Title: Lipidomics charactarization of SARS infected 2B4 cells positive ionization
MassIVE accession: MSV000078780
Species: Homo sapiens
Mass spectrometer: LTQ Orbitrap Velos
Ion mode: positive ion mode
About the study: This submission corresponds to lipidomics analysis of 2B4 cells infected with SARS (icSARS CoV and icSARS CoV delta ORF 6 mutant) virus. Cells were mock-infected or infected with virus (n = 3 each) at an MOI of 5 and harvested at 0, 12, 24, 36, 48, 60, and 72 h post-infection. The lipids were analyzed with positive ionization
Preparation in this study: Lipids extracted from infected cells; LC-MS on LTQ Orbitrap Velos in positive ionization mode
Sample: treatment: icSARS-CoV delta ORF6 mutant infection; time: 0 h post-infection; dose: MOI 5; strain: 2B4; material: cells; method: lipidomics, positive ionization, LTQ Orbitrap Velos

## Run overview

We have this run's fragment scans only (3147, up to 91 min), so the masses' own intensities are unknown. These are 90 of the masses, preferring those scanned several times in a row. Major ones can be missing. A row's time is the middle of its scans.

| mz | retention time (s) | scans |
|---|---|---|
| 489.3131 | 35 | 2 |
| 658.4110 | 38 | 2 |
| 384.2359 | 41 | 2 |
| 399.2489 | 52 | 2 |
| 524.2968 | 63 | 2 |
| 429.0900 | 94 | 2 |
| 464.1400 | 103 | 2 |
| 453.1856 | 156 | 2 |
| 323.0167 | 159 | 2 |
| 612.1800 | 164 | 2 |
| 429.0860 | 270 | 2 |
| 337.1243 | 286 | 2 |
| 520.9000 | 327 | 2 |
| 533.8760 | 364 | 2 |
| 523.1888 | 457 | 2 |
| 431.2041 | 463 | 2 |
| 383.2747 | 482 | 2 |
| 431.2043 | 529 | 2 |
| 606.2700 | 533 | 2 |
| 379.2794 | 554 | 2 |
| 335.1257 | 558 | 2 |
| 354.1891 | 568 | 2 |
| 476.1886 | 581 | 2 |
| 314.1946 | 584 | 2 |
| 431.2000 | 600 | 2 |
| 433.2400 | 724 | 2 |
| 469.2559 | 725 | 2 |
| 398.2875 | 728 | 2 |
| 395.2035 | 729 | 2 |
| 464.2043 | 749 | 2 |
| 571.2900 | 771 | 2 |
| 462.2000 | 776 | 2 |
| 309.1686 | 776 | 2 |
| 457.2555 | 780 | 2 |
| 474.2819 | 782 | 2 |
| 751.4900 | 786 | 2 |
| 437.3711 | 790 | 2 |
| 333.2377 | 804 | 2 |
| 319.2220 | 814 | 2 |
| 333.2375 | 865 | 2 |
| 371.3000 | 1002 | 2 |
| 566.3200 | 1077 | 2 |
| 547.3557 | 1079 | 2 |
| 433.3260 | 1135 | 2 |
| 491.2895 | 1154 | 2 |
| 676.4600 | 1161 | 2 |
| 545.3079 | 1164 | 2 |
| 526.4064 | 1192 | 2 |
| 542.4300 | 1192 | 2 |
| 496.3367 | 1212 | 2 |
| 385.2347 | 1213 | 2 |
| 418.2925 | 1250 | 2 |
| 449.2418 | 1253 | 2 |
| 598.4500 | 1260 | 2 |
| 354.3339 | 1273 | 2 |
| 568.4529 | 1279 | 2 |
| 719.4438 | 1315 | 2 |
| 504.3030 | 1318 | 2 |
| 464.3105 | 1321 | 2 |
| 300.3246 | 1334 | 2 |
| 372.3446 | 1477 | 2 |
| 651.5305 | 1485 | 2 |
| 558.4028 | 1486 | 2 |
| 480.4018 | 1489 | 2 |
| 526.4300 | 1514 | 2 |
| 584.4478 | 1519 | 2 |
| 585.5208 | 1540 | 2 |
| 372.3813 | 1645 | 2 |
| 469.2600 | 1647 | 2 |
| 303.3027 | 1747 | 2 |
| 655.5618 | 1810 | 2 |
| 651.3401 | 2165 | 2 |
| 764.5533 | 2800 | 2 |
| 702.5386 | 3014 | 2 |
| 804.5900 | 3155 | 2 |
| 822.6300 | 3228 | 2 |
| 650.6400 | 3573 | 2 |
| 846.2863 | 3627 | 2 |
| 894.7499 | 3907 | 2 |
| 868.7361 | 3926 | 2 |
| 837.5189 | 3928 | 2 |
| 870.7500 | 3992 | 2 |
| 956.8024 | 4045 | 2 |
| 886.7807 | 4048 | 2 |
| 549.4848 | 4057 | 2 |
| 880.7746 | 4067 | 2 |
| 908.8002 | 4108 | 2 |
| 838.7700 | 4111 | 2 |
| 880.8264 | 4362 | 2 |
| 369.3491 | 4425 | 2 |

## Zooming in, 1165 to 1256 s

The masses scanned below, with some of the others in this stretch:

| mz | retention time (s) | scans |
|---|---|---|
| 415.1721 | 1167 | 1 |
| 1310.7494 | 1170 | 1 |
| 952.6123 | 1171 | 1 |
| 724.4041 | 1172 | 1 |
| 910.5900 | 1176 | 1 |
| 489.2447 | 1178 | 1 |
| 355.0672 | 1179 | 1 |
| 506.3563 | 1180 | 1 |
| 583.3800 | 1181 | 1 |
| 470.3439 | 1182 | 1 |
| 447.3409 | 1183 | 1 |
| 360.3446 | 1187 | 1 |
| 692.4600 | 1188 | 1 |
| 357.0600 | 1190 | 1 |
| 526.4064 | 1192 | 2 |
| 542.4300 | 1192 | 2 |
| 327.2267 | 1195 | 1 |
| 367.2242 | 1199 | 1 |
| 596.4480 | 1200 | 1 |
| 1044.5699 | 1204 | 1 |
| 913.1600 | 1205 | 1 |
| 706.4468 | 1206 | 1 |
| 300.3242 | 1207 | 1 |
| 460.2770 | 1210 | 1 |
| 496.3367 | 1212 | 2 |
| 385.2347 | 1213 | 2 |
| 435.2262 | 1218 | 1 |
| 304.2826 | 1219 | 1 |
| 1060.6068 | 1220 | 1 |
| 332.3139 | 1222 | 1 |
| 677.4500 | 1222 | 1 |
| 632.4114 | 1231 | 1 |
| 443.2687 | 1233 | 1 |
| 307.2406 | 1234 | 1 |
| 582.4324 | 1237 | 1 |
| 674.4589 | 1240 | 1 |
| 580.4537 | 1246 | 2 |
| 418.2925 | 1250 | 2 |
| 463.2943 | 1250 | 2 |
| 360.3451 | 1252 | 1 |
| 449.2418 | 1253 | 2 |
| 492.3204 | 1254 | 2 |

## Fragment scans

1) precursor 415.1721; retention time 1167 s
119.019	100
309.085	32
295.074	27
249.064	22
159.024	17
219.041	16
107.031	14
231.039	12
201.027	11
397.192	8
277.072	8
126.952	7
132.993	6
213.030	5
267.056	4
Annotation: Ion formula C23H27O7+; adduct and structure open. A better scan would help confirm this. Much of the strong signal is not assigned to this ion.

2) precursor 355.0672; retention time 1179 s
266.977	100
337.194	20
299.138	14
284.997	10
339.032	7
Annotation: Likely siloxane background ion. A better scan would help confirm this. Estimated probability 0.93.

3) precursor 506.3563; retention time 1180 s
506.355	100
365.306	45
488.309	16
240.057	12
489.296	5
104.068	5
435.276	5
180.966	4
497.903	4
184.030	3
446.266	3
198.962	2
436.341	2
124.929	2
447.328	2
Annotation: Best ion formula, uncertain: C26H53NO6P+. A better scan would help confirm this.

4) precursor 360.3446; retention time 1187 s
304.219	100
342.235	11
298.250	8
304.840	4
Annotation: Ion formula C21H46NO3+; adduct and structure open. A better scan would help confirm this. Much of the strong signal is not assigned to this ion.

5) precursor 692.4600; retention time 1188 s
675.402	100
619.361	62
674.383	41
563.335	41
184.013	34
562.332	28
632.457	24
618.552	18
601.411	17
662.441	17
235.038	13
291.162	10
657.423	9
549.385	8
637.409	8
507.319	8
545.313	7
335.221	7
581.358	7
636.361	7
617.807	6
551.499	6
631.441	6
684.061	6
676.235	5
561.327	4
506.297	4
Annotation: Best ion formula, uncertain: C41H62N3O6+. A better scan would help confirm this.

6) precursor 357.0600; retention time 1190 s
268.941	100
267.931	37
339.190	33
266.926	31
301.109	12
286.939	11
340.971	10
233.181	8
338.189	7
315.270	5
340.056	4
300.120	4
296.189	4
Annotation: Likely inorganic or metal-containing ion. A better scan would help confirm this. Estimated probability 0.78.

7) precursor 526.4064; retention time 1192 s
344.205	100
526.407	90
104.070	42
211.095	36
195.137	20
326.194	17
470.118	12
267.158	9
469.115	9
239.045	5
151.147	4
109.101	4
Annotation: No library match. Ranked ion formulas (unconfirmed): C30H56NO6+ 0.56. Under C30H56NO6+: assigned product ions: 344.205 C17H30NO6+, 326.194 C17H28NO5+, 267.158 C15H23O4+, 211.095 C11H15O4+, 195.137 C12H19O2+, 151.147 C11H19+, 109.101 C8H13+.

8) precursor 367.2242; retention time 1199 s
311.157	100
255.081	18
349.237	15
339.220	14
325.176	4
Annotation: Best ion formula, uncertain: C24H31O3+. This ion alone may not settle the call. Much of the strong signal is not assigned to this ion.

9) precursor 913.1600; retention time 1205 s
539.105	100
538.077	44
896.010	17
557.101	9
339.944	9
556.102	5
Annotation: Tentatively 3-Hydroxy-3-methylglutaryl-CoA, CC(O)(CC(=O)O)CC(=O)SCCNC(=O)CCNC(=O)C(O)C(C)(C)COP(=O)(O)OP(=O)(O)OCC1OC(n2cnc3c(N)ncnc32)C(O)C1OP(=O)(O)O or a related isomer (C27H44N7O20P3S, [M+H]+). What was isolated is the M+1 isotope of that ion. Estimated probability 0.58.

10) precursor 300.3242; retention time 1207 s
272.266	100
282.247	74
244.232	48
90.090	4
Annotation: Ion formula C19H42NO+; adduct and structure open. A better scan would help confirm this.

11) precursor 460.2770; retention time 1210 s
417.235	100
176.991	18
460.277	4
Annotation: A weak lead: LPE O-16:1, C21H44NO6P, [M+Na]+. Estimated probability 0.54.
Assigned peaks: 460.277 C21H44NNaO6P+ (precursor); 417.235 C19H39NaO6P+; 176.991 C3H7NaO5P+

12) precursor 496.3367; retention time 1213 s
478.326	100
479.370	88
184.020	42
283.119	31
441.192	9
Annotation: Ion formula C24H51NO7P+; adduct and structure open. A better scan would help confirm this.

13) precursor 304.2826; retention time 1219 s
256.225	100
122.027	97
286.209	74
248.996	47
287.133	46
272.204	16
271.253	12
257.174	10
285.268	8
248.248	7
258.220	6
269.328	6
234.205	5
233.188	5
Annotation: Best ion formula, uncertain: C17H38NO3+. Much of the strong signal is not assigned to this ion.

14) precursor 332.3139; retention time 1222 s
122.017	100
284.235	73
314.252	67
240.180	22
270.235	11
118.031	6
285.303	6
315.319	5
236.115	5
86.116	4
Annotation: Best ion formula, uncertain: C19H42NO3+. A better scan would help confirm this.

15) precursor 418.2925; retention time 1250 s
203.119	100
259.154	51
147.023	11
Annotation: Best ion formula, uncertain: C25H40NO4+. A better scan would help confirm this. Much of the strong signal is not assigned to this ion.

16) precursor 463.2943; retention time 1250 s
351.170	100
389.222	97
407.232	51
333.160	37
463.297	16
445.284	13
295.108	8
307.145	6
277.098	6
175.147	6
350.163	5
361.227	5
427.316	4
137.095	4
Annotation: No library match. Ranked ion formulas (unconfirmed): C27H44O4P+ 0.54. If right, neutral C27H43O4P, [M+H]+. Under C27H44O4P+: assigned ions: 445.284 C27H42O3P+, 407.232 C23H36O4P+, 389.222 C23H34O3P+, 351.170 C19H28O4P+, 333.160 C19H26O3P+, 307.145 C17H24O3P+, 295.108 C15H20O4P+, 277.098 C15H18O3P+, 175.147 C13H19+, 137.095 C9H13O+. Losses from the precursor: H2O to 445.284, C4H8 to 407.232.

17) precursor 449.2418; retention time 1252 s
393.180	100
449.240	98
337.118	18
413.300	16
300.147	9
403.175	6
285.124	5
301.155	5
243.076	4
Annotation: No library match. Ranked ion formulas (unconfirmed): C22H38N2NaO4S+ 0.14. Losses from the precursor: C4H8 to 393.180.

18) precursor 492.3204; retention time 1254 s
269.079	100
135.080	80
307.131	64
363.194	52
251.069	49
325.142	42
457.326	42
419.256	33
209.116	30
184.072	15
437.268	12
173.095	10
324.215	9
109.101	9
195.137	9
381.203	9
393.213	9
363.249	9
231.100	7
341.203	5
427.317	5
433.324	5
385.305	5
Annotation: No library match. No formula scored well. Fragments with one fitting formula: 135.080 C9H11O+, 109.101 C8H13+.

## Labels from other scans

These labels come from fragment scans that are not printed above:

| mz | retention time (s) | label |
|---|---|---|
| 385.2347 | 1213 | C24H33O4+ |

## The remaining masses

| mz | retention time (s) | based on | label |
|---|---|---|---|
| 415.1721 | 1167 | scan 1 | probably C23H27O7+ (the spectrum may be mixed) |
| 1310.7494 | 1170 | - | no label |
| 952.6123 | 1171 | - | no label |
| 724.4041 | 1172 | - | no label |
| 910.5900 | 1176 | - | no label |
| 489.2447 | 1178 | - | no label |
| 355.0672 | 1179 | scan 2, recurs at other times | probably a siloxane background ion (perhaps background, or a peak's tail) |
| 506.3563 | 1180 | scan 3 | tentatively C26H53NO6P+ |
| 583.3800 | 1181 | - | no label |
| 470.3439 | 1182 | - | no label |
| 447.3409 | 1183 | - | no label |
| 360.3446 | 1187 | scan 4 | probably C21H46NO3+ (the spectrum may be mixed) |
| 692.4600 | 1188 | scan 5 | tentatively C41H62N3O6+ |
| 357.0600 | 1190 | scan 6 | probably an inorganic or metal-containing ion |
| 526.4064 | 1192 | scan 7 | no label |
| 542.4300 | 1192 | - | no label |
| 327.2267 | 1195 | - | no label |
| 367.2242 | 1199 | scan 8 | tentatively C24H31O3+ (the spectrum may be mixed) |
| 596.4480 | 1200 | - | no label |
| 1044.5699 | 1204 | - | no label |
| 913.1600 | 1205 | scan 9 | perhaps an isotope peak of C27H45N7O20P3S+ |
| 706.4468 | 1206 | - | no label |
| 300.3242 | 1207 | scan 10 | probably C19H42NO+ |
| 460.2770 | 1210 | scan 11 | tentatively LPE O-16:1, C21H44NO6P [M+Na]+ |
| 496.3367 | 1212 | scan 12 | probably C24H51NO7P+ |
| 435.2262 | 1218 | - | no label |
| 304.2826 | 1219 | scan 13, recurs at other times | tentatively C17H38NO3+ (the spectrum may be mixed) (perhaps background, or a peak's tail) |
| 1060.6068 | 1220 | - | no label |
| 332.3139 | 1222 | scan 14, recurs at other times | tentatively C19H42NO3+ (perhaps background, or a peak's tail) |
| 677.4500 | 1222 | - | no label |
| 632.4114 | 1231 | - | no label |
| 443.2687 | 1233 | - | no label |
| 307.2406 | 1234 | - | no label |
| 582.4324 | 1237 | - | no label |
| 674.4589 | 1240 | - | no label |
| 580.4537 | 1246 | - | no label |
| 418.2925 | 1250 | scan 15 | tentatively C25H40NO4+ (the spectrum may be mixed) |
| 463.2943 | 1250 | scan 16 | no label |
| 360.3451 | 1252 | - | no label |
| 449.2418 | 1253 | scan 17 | no label |
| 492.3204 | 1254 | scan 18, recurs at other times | no label (perhaps background, or a peak's tail) |